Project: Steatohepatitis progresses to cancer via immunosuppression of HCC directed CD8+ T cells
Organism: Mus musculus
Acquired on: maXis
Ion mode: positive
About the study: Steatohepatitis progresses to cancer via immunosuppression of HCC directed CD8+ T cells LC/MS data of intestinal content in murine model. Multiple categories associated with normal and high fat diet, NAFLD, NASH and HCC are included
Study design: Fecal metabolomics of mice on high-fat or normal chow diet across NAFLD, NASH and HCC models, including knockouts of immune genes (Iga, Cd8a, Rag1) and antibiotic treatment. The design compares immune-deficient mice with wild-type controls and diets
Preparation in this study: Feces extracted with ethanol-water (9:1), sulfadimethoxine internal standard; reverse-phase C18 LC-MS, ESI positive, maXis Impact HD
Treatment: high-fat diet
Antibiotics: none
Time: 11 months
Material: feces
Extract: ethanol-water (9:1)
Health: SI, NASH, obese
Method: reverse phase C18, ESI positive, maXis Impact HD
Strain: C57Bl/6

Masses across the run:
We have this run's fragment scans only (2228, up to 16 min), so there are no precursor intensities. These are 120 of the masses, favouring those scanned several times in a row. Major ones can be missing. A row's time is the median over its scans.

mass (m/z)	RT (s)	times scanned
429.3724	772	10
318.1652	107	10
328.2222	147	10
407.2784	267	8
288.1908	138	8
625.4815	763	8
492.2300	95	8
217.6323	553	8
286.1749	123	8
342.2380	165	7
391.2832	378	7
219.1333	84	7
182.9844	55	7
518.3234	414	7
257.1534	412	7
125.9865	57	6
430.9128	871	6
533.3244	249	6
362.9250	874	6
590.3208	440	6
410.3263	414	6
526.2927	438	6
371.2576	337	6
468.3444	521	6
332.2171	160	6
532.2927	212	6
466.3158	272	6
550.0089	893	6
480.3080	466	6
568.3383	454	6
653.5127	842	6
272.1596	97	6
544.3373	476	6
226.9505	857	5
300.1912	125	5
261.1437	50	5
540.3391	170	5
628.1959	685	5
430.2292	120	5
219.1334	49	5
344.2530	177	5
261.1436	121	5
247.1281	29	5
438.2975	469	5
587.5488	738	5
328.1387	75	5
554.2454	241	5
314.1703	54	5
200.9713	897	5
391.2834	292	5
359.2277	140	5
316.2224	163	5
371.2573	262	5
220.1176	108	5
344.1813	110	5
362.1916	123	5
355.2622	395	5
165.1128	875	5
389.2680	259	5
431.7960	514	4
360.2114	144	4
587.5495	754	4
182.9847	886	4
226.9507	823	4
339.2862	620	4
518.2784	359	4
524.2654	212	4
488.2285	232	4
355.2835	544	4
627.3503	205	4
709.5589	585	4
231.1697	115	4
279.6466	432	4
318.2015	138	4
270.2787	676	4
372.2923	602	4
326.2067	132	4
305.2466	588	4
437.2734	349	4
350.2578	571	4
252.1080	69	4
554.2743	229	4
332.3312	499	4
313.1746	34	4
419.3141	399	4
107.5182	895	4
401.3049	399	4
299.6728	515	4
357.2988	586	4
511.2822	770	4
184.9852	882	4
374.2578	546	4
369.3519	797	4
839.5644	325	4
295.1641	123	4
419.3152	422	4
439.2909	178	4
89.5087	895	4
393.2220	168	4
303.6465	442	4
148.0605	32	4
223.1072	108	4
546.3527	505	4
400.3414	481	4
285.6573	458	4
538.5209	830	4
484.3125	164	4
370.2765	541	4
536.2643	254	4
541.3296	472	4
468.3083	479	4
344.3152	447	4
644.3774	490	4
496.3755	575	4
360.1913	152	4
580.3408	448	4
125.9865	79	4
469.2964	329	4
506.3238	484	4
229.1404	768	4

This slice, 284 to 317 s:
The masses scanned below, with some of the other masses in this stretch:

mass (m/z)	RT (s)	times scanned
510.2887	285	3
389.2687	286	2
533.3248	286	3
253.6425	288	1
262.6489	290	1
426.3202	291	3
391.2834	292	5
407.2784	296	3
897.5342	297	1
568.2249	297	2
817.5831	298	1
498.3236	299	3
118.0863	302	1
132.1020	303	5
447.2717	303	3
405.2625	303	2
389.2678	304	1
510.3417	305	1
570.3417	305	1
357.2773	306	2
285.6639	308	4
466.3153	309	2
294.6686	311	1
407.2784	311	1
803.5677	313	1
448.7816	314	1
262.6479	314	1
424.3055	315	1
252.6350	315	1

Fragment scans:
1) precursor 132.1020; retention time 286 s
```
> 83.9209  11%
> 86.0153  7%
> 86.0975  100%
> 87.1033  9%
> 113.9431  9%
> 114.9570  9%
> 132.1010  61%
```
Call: C6H14NO2+; most likely C6H13NO2 as [M+H]+. No structure assigned. Likely class: Carboxylic acids and derivatives.
Candidates for C6H13NO2 [M+H]+, with the chance of each: 0.35 Leucine, CC(C)CC(N)C(=O)O; 0.65 something else
Peaks: m/z 86.0975 C5H12N+ loss of CH2O2; m/z 132.1010 precursor

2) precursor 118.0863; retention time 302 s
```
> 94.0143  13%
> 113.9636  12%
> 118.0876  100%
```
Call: The ion is C5H12NO2+.

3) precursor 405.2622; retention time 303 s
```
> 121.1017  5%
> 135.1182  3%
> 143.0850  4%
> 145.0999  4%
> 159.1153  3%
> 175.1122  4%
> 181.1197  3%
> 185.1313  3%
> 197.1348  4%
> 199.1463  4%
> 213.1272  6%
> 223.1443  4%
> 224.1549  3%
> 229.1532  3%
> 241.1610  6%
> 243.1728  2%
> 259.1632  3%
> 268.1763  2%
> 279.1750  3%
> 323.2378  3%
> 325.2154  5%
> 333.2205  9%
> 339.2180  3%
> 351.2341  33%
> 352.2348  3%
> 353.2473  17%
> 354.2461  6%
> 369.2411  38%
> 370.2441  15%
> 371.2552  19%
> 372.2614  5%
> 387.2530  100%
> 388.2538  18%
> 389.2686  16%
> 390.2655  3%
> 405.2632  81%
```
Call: C24H37O5+; most likely C24H36O5 as [M+H]+. No structure assigned.

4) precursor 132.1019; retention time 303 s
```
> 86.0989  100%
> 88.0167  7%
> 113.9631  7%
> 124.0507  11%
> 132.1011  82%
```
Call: The ion is C6H14NO2+. A better scan would help confirm this.

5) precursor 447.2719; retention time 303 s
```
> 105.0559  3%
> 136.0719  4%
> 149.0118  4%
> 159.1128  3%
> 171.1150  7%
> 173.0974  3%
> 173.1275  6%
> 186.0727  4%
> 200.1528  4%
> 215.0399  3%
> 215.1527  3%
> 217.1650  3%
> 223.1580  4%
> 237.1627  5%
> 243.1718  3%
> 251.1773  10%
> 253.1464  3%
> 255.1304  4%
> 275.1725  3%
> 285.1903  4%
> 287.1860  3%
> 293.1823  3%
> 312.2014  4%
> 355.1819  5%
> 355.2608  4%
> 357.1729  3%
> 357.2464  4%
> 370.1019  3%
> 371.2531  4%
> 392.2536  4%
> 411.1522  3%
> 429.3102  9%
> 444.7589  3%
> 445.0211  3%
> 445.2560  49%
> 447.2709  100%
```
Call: Tentative composition C24H40NaO6+. Another ion of the same compound would help confirm this.

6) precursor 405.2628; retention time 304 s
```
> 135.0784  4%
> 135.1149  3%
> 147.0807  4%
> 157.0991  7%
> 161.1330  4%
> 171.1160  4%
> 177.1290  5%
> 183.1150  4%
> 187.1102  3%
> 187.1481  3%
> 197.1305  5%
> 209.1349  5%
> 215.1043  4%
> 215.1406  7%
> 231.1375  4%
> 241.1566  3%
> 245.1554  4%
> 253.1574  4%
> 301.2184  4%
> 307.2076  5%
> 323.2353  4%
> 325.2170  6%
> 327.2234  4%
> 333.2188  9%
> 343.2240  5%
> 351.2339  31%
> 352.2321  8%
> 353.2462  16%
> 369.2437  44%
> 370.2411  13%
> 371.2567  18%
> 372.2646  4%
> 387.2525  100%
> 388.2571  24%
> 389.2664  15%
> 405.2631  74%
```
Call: The ion is C24H37O5+. A better scan would help confirm this.
Candidates for C24H36O5 [M+H]+, with the chance of each: 0.15 2beta,3beta-Dihydroxy-6-oxo-5alpha-chol-7-en-24-oic acid, CC(CCC(=O)O)C1CCC2C3=CC(=O)C4CC(O)C(O)CC4(C)C3CCC21C; 0.08 3alpha,12alpha-Dihydroxy-6-oxo-5beta-chol-7-en-24-oic Acid, CC(CCC(=O)O)C1CCC2C3=CC(=O)C4CC(O)CCC4(C)C3CC(O)C21C; 0.05 7alpha,12alpha-dihydroxy-3-oxochol-4-en-24-oate, CC(CCC(=O)O)C1CCC2C3C(O)CC4=CC(=O)CCC4(C)C3CC(O)C12C; 0.04 3alpha-Hydroxy-1,7-dioxo-5beta-cholan-24-oic Acid, CC(CCC(=O)O)C1CCC2C3C(=O)CC4CC(O)CC(=O)C4(C)C3CCC12C; 0.68 something else
Peaks: m/z 147.0807 C10H11O+; m/z 231.1375 C15H19O2+ loss of C9H18O3; m/z 325.2170 C22H29O2+; m/z 351.2339 C24H31O2+ loss of 3 H2O; m/z 369.2437 C24H33O3+ loss of 2 H2O; m/z 387.2525 C24H35O4+ loss of H2O; m/z 405.2631 precursor

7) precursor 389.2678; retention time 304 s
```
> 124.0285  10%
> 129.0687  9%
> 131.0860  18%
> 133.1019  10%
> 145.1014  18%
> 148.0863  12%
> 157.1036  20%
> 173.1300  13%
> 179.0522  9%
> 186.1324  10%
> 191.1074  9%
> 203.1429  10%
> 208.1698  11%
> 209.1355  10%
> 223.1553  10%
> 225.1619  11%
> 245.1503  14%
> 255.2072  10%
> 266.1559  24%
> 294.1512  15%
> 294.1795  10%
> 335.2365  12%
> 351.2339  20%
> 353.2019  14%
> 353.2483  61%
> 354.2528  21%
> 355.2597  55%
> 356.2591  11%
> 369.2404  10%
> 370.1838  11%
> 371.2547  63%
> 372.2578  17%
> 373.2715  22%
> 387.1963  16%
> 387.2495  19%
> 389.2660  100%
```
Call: Neutral losses: 2 H2O to 353.2483, 3 H2O to 335.2365. Small ions: 145.1014 C11H13+, 133.1019 C10H13+, 131.0860 C10H11+. Formula: undetermined. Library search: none.

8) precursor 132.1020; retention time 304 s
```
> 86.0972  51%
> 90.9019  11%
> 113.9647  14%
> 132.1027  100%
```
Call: [M+H]+ of C6H13NO2; a weak lead is Leucine, CC(C)CC(N)C(=O)O or something close to it. Likely class: Carboxylic acids and derivatives.
Peaks: m/z 86.0972 C5H12N+ loss of CH2O2; m/z 132.1027 precursor

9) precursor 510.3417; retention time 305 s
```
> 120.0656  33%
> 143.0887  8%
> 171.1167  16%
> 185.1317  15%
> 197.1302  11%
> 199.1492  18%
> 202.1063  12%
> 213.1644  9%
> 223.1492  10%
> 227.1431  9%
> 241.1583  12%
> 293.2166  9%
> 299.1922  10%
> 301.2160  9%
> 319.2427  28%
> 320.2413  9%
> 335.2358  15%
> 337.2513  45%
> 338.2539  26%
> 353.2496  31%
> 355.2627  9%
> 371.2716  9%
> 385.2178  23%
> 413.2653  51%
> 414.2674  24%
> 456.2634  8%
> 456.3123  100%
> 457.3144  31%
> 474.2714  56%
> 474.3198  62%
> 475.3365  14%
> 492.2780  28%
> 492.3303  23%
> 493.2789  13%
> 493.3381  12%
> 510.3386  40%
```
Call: [M+H]+ of C28H47NO7; a weak lead is Thr-CA, CC(O)C(NC(=O)CCC(C)C1CCC2C3C(O)CC4CC(O)CCC4(C)C3CC(O)C12C)C(=O)O or something close to it.

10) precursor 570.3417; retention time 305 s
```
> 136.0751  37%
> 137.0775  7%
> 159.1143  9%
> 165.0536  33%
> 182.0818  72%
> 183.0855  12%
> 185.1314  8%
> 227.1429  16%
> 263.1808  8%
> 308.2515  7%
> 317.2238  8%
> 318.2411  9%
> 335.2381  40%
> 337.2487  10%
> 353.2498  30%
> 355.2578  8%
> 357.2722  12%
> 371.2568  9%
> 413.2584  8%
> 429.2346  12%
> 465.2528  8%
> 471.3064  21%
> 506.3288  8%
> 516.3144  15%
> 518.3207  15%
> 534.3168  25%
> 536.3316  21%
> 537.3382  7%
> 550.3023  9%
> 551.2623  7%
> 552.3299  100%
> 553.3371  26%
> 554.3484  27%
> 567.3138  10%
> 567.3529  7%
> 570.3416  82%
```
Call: C33H48NO7+; most likely C33H47NO7 as [M+H]+. No structure assigned.

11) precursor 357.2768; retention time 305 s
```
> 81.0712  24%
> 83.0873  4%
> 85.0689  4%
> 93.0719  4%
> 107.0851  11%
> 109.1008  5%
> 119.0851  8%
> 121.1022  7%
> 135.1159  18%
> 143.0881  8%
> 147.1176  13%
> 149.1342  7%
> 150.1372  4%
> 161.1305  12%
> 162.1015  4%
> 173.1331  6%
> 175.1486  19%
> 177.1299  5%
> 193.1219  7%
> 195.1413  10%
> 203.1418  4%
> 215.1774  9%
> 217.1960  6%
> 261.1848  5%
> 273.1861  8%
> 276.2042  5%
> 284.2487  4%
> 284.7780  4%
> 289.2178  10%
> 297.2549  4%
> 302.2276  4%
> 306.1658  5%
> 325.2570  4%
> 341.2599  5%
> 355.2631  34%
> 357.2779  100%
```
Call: Tentative composition C24H37O2+. A better scan would help confirm this.

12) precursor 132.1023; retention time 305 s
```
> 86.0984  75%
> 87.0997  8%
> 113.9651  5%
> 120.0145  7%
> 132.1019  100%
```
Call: The ion is C6H14NO2+. A better scan would help confirm this.

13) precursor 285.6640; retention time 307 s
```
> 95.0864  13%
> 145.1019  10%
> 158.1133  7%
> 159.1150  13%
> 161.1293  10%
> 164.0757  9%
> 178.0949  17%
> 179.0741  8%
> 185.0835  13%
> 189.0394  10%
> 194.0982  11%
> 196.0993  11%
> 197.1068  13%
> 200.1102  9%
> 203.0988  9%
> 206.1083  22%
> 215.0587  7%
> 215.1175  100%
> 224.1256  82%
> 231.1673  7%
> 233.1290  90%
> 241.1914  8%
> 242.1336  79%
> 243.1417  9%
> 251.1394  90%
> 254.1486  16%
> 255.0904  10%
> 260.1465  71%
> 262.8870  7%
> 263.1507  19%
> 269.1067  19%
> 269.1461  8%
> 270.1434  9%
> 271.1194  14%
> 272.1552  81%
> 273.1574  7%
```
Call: Formula: undetermined. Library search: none.

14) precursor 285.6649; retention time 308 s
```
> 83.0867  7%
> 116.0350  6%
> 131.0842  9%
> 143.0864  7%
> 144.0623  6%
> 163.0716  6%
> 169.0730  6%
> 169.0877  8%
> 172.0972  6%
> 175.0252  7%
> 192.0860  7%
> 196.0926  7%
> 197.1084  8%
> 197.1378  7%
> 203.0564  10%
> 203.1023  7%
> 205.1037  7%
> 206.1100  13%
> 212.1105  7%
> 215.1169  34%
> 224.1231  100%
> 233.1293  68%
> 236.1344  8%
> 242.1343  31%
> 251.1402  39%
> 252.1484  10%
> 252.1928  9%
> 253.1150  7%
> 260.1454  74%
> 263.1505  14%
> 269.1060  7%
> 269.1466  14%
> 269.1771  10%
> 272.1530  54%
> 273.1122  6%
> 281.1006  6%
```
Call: Formula: undetermined. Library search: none.

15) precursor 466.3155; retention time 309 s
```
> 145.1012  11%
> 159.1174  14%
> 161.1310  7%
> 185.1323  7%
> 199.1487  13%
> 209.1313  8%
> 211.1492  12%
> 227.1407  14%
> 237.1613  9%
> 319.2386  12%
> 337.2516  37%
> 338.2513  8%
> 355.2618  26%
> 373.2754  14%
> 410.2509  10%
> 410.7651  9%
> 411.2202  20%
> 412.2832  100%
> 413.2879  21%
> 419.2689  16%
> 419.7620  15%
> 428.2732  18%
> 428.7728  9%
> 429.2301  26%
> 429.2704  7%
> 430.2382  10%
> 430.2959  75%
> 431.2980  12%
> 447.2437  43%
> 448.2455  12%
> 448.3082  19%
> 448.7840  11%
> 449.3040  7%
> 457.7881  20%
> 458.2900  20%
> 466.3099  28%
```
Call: The ion is C26H44NO6+.

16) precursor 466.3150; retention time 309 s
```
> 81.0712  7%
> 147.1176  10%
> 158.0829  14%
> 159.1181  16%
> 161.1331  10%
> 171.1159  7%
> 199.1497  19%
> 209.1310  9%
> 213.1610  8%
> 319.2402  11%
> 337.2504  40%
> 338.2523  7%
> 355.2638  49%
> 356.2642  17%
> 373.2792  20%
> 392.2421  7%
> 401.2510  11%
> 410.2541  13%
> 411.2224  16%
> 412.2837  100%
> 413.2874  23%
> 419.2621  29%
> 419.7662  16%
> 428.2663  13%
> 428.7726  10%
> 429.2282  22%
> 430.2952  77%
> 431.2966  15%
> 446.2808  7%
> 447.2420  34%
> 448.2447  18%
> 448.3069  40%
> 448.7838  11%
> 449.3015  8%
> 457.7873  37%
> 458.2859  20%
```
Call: The ion is C26H44NO6+.

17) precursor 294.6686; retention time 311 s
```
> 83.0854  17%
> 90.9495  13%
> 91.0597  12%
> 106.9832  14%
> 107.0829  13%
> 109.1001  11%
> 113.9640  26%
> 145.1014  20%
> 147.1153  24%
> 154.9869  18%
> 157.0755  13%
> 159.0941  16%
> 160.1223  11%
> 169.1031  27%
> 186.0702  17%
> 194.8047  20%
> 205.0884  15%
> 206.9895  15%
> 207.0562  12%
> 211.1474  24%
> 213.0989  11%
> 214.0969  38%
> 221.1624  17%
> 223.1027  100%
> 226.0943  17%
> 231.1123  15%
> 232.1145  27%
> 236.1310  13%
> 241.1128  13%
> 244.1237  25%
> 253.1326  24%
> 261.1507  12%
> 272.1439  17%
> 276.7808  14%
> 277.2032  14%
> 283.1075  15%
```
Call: Small ions: 83.0854 C6H11+. Formula: undetermined. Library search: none.

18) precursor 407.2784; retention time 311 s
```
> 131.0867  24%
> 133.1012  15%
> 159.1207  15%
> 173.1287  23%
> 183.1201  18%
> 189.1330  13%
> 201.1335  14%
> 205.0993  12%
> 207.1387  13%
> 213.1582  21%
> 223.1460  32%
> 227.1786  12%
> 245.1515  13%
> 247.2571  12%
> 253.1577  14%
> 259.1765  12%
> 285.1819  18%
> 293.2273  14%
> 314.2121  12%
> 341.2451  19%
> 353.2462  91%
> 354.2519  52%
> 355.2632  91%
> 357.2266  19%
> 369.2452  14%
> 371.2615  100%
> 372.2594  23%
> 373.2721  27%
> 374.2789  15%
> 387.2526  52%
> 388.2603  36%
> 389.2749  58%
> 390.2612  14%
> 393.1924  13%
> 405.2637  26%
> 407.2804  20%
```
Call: C24H39O5+; most likely C24H38O5 as [M+H]+. No structure assigned.

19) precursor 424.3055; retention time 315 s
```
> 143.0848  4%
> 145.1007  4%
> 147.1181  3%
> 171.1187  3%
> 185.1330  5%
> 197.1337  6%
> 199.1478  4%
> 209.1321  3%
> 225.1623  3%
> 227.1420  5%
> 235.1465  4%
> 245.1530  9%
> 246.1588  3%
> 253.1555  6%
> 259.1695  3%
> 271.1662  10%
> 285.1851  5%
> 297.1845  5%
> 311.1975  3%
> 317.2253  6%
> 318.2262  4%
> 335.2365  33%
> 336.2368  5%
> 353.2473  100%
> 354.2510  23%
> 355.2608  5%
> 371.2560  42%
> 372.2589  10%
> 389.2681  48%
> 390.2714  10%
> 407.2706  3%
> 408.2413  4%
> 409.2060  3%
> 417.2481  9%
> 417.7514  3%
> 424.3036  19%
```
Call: Appears at about the same time as scan 18, and the two masses fit one molecule, C24H38O5, as [M+H]+ there and [M+NH4]+ here. Tentatively 7-Ketodeoxycholic acid, CC(CCC(=O)O)C1CCC2C3C(=O)CC4CC(O)CCC4(C)C3CC(O)C12C (C24H38O5, [M+NH4]+). Likely class: Steroids and steroid derivatives.
Candidates for C24H38O5 [M+NH4]+, with the chance of each: 0.65 7-Ketodeoxycholic acid, CC(CCC(=O)O)C1CCC2C3C(=O)CC4CC(O)CCC4(C)C3CC(O)C12C; 0.35 something else
Peaks: m/z 185.1330 C14H17+; m/z 197.1337 C15H17+; m/z 335.2365 C24H31O+; m/z 353.2473 C24H33O2+; m/z 389.2681 C24H37O4+ loss of H2O + NH3; m/z 424.3036 precursor

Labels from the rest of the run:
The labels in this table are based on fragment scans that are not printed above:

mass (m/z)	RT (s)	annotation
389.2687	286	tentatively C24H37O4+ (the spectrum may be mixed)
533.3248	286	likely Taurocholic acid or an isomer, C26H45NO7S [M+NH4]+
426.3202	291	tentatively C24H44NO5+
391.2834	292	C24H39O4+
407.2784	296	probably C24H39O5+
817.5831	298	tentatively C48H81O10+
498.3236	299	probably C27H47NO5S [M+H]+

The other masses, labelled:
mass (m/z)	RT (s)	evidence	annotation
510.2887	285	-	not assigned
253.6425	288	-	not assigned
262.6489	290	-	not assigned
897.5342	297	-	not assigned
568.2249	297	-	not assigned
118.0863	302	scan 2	probably C5H12NO2+
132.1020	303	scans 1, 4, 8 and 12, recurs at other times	tentatively Leucine or an isomer, C6H13NO2 [M+H]+ (perhaps background, or a peak's tail)
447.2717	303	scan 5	tentatively C24H40NaO6+
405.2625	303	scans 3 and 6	probably C24H36O5 [M+H]+
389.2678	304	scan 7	not assigned
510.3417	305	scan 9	tentatively Thr-CA or an isomer, C28H47NO7 [M+H]+
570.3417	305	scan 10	probably C33H47NO7 [M+H]+
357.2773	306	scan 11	tentatively C24H37O2+
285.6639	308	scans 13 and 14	not assigned
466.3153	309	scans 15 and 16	probably C26H44NO6+
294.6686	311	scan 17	not assigned
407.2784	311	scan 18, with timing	probably [M+H]+ of the molecule that gives 424.3055 (tentatively 7-Ketodeoxycholic acid)
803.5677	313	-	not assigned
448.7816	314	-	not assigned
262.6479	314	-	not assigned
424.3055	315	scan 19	tentatively 7-Ketodeoxycholic acid, C24H38O5 [M+NH4]+
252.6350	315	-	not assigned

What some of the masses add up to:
- At 315 s, 2 masses probably come from one molecule, tentatively 7-Ketodeoxycholic acid (C24H38O5): 424.3055 [M+NH4]+ and 407.2784 [M+H]+.